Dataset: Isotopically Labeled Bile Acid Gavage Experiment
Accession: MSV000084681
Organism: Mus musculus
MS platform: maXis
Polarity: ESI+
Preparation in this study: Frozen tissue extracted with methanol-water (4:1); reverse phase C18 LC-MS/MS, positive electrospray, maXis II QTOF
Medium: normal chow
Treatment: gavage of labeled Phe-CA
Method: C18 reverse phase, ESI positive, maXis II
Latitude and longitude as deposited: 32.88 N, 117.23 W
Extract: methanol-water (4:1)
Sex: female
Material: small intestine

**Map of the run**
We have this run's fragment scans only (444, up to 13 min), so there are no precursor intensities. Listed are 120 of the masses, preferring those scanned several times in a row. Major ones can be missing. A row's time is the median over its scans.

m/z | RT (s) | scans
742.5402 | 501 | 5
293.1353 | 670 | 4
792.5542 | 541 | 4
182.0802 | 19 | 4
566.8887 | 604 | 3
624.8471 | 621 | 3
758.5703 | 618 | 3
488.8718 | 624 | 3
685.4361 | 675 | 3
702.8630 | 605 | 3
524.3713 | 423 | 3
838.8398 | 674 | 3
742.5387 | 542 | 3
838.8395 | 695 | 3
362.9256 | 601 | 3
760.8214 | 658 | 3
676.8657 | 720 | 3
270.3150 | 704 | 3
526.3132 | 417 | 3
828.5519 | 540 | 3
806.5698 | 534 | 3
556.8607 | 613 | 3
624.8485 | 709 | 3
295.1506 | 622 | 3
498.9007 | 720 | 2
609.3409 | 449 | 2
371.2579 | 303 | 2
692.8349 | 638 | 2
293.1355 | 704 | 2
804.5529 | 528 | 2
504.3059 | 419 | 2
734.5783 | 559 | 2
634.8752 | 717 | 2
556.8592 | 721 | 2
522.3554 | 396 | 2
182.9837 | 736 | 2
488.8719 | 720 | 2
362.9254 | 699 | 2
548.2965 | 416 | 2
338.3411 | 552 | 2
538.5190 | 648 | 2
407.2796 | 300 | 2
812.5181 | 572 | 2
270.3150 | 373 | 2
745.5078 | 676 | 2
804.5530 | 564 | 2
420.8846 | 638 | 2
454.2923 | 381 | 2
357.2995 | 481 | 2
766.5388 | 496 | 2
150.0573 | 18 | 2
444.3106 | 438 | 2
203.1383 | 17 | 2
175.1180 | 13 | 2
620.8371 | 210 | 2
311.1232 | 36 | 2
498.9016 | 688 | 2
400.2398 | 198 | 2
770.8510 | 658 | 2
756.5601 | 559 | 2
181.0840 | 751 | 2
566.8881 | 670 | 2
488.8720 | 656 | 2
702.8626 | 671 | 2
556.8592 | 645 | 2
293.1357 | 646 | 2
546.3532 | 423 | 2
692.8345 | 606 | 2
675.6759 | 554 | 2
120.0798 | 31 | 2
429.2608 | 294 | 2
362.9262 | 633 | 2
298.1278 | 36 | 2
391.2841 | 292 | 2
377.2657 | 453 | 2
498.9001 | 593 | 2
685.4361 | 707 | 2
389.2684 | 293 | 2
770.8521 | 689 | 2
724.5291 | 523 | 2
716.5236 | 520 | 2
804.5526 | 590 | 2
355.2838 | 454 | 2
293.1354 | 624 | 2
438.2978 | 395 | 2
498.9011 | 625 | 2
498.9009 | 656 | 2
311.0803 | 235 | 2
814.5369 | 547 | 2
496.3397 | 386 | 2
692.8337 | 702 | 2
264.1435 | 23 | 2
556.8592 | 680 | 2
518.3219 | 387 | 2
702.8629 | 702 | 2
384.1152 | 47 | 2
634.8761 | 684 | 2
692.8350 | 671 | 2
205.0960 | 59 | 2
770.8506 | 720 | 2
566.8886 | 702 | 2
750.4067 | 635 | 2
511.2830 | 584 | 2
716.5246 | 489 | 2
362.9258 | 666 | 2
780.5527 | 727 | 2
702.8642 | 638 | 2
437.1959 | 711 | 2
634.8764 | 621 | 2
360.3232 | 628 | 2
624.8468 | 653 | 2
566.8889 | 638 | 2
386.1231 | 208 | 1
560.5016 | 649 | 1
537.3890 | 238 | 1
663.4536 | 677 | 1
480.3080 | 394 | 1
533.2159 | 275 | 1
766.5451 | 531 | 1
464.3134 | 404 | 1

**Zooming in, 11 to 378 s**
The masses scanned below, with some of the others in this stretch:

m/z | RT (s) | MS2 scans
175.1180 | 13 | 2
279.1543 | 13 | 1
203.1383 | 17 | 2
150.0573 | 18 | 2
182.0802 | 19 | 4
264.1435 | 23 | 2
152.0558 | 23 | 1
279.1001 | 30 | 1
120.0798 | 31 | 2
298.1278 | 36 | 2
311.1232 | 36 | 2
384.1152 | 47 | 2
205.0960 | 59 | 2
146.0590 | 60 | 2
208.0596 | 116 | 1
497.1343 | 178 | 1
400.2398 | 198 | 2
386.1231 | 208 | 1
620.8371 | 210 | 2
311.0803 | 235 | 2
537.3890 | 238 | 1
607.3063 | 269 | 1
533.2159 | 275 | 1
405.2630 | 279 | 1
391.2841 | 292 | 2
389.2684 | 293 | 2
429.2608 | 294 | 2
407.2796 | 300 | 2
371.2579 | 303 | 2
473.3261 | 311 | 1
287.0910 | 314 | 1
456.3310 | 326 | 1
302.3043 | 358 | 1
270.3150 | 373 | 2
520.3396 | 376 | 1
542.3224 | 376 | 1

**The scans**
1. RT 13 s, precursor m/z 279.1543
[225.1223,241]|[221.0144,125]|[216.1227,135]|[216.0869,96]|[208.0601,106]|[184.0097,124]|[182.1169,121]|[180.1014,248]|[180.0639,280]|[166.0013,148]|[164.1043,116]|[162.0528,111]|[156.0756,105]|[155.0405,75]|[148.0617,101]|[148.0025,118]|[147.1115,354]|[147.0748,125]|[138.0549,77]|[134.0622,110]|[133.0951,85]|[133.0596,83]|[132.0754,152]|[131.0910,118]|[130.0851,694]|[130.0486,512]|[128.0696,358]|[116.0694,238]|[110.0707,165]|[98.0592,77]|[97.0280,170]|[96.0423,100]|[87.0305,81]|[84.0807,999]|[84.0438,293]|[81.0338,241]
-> Precursor loses 3 H2O to 225.1223, C5H8O4 to 147.1115. Low-mass fragments fit 156.0756 C6H10N3O2+, 147.1115 C6H15N2O2+, 147.0748 C5H11N2O3+, 130.0486 C5H8NO3+, 116.0694 C5H10NO2+, 97.0280 C5H5O2+, 84.0807 C5H10N+, 84.0438 C4H6NO+, 81.0338 C5H5O+.

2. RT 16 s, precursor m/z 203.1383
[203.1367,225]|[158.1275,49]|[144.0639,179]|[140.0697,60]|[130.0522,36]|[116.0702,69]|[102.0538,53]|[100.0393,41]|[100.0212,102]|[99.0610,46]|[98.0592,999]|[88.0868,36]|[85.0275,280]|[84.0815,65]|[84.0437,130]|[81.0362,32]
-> Composition C9H19N2O3+; not identified further.
Annotated peaks: 84.0437 = C4H6NO+; 85.0275 = C4H5O2+; 98.0592 = C5H8NO+; 100.0393 = C4H6NO2+; 102.0538 = C4H8NO2+; 116.0702 = C5H10NO2+ loss of C4H9NO; 140.0697 = C7H10NO2+; 144.0639 = C6H10NO3+ loss of C3H9N; 203.1367 = C9H19N2O3+ precursor

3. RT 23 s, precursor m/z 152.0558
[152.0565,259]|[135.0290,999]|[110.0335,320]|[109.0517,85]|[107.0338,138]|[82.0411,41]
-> Composition C5H6N5O+; not identified further.
Annotated peaks: 107.0338 = C4H3N4+ loss of CH3NO; 110.0335 = C4H4N3O+ loss of CH2N2; 135.0290 = C5H3N4O+ loss of NH3; 152.0565 = C5H6N5O+ precursor

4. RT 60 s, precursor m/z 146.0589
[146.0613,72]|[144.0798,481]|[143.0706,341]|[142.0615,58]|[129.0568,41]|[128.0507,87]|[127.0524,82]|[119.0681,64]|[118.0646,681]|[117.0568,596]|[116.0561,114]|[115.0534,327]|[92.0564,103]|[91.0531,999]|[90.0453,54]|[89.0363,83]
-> Composition C9H8NO+; not identified further. Likely class: Indoles and derivatives.
Annotated peaks: 91.0531 = C7H7+ loss of C2HNO; 117.0568 = C8H7N+•; 118.0646 = C8H8N+ loss of CO

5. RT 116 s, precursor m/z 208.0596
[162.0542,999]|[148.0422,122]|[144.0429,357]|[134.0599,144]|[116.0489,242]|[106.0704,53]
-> Likely formula C10H9NO4 ([M+H]+, ion C10H10NO4+). Likely class: Indoles and derivatives.
Structure candidates for C10H9NO4 [M+H]+, most likely first: 2-(7-hydroxy-2-oxo-1,3-dihydroindol-3-yl)acetic acid, O=C(O)CC1C(=O)Nc2c(O)cccc21 0.14; 2-(6-hydroxy-2-oxo-1,3-dihydroindol-3-yl)acetic acid, O=C(O)CC1C(=O)Nc2cc(O)ccc21 0.05; 2-(5-hydroxy-2-oxo-1,3-dihydroindol-3-yl)acetic acid, O=C(O)CC1C(=O)Nc2ccc(O)cc21 (in silico) 0.03; something else 0.78
Annotated peaks: 116.0489 = C8H6N+ loss of C2H4O4; 134.0599 = C8H8NO+ loss of C2H2O3; 144.0429 = C9H6NO+ loss of CH2O2 + H2O; 162.0542 = C9H8NO2+ loss of CH2O2

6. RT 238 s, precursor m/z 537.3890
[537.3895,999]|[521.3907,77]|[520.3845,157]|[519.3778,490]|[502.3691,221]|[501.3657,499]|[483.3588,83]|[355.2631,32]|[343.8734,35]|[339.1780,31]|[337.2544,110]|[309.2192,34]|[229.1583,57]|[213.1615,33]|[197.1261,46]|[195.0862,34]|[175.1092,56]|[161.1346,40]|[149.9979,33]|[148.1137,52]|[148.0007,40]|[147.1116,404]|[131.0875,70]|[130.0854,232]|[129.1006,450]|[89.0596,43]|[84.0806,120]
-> Likely formula C30H52N2O6 ([M+H]+, ion C30H53N2O6+). Likely class: Steroids and steroid derivatives.
Annotated peaks: 84.0806 = C5H10N+; 129.1006 = C6H13N2O+; 130.0854 = C6H12NO2+; 147.1116 = C6H15N2O2+; 197.1261 = C10H17N2O2+; 213.1615 = C16H21+; 229.1583 = C16H21O+; 337.2544 = C17H37O6+; 339.1780 = C18H27O6+; 501.3657 = C30H49N2O4+ loss of 2 H2O; 519.3778 = C30H51N2O5+ loss of H2O; 520.3845 = C30H52N2O5+•; 537.3895 = C30H53N2O6+ precursor

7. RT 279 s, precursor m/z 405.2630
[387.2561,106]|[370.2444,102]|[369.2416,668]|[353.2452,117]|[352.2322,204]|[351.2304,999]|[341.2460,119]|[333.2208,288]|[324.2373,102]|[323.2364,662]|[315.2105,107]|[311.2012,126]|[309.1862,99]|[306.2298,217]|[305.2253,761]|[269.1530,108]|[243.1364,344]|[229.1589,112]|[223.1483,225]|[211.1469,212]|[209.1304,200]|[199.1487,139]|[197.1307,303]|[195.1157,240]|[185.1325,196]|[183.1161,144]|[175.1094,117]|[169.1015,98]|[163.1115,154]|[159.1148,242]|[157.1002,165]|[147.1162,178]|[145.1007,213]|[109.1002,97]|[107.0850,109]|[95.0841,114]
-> Level 2: 3a-7,12-diketo-cholanic-acid | C24H36O5 | [M+H]+ | CC(CCC(=O)O)C1CCC2C3C(=O)CC4CC(O)CCC4(C)C3CC(=O)C12C. Belongs to Steroids and steroid derivatives.
Annotated peaks: 107.0850 = C8H11+; 145.1007 = C11H13+; 147.1162 = C11H15+; 157.1002 = C12H13+; 163.1115 = C11H15O+; 183.1161 = C14H15+; 195.1157 = C15H15+; 197.1307 = C15H17+; 209.1304 = C16H17+; 211.1469 = C16H19+; 243.1364 = C16H19O2+; 305.2253 = C23H29+; 323.2364 = C23H31O+; 333.2208 = C24H29O+; 341.2460 = C23H33O2+ loss of CH2O2 + H2O; 351.2304 = C24H31O2+ loss of 3 H2O; 369.2416 = C24H33O3+ loss of 2 H2O

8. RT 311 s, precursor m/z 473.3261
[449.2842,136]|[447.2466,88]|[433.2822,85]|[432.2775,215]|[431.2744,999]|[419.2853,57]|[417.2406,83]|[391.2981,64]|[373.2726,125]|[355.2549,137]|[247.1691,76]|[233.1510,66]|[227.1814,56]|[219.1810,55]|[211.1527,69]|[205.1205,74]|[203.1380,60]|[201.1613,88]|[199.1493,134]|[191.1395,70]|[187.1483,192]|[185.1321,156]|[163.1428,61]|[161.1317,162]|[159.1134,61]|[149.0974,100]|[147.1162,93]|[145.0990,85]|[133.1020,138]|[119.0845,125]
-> Tentative composition C29H45O5+.
Annotated peaks: 119.0845 = C9H11+; 147.1162 = C11H15+; 161.1317 = C12H17+; 185.1321 = C14H17+; 201.1613 = C15H21+; 205.1205 = C13H17O2+; 233.1510 = C15H21O2+; 373.2726 = C24H37O3+; 391.2981 = C28H39O+; 431.2744 = C26H39O5+ loss of C3H6

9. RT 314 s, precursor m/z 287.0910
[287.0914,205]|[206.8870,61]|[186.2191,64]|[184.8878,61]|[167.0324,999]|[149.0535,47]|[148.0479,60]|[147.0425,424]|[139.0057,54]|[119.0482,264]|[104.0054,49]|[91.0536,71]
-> [M+H]+, C16H14O5, COc1cc(O)c2c(c1)OC(c1ccc(O)cc1)CC2=O, Sakuranetin [level 2]. (Phenylpropanoids and polyketides > Flavonoids).
Annotated peaks: 91.0536 = C7H7+ benzyl/tropylium; 119.0482 = C8H7O+; 147.0425 = C9H7O2+; 167.0324 = C8H7O4+; 287.0914 = C16H15O5+ precursor

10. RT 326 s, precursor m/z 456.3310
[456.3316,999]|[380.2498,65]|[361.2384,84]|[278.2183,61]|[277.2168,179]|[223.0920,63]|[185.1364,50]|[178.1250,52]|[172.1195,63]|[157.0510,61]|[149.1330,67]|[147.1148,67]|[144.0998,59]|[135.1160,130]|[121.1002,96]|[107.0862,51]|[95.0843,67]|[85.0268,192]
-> CAR 18:2;O2, C25H45NO6, [M+H]+; acylcarnitine by its class-specific fragments.
Annotated peaks: 95.0843 = C7H11+; 121.1002 = C9H13+; 135.1160 = C10H15+; 157.0510 = C10H7NO+•; 456.3316 = C25H46NO6+ precursor

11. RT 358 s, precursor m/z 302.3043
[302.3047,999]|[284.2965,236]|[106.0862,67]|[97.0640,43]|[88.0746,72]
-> Likely formula C18H39NO2 ([M+H]+, ion C18H40NO2+).

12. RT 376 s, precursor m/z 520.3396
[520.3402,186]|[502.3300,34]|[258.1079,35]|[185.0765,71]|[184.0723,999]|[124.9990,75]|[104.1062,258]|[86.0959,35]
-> Lipid: LPC 18:2 (C26H50NO7P, [M+H]+).
Annotated peaks: 104.1062 = C5H14NO+; 124.9990 = C2H6O4P+; 184.0723 = C5H15NO4P+; 520.3402 = C26H51NO7P+ precursor

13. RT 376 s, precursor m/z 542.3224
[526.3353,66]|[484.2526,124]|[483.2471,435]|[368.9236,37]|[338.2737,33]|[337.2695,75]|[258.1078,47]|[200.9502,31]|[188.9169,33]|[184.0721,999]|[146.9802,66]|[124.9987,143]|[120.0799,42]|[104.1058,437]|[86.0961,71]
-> Elutes with scan 12, and the two masses fit one molecule, C26H50NO7P, as [M+H]+ there and [M+Na]+ here. So this ion is probably C26H50NNaO7P+.
Annotated peaks: 86.0961 = C5H12N+; 104.1058 = C5H14NO+; 120.0799 = C8H10N+; 146.9802 = C2H5NaO4P+; 337.2695 = C19H38NaO3+; 483.2471 = C23H41NaO7P+ loss of C3H9N

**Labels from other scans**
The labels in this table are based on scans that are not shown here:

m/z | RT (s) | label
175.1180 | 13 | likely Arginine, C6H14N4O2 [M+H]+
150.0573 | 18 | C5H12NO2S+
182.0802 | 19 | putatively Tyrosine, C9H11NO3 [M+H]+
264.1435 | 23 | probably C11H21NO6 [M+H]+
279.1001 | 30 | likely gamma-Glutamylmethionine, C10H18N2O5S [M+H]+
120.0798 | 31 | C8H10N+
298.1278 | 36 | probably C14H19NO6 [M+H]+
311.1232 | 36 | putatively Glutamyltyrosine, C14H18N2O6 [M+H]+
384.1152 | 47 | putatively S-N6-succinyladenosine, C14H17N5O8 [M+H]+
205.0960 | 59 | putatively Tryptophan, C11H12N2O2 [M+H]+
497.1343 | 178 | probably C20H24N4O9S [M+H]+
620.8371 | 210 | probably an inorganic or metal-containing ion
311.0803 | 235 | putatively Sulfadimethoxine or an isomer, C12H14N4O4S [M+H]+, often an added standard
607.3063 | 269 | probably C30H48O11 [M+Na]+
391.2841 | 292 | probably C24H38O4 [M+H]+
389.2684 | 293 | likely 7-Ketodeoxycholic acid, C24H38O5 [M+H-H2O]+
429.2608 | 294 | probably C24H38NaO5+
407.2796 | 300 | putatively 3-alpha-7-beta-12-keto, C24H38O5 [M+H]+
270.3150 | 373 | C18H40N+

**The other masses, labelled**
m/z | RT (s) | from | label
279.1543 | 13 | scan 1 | no label
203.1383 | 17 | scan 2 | C9H19N2O3+
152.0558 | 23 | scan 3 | C5H6N5O+
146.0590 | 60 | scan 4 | C9H8NO+
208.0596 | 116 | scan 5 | probably C10H9NO4 [M+H]+
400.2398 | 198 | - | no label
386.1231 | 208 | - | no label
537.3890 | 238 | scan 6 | probably C30H52N2O6 [M+H]+
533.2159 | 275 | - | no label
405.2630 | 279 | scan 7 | putatively 3a-7,12-diketo-cholanic-acid, C24H36O5 [M+H]+
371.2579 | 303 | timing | probably [M+H-2H2O]+ of the molecule that gives 407.2796 (putatively 3-alpha-7-beta-12-keto)
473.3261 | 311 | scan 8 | tentatively C29H45O5+
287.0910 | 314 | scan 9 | putatively Sakuranetin, C16H14O5 [M+H]+
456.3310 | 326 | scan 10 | CAR 18:2;O2, C25H45NO6 [M+H]+
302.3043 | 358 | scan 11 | probably C18H39NO2 [M+H]+
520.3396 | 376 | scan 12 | LPC 18:2, C26H50NO7P [M+H]+
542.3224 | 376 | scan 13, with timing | probably [M+Na]+ of the molecule that gives 520.3396 (LPC 18:2)

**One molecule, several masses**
- At 300 s, 2 masses probably come from one molecule, putatively 3-alpha-7-beta-12-keto (C24H38O5): 407.2796 [M+H]+ and 371.2579 [M+H-2H2O]+.
- At 376 s, 2 masses probably come from one molecule, LPC 18:2 (C26H50NO7P): 520.3396 [M+H]+ and 542.3224 [M+Na]+.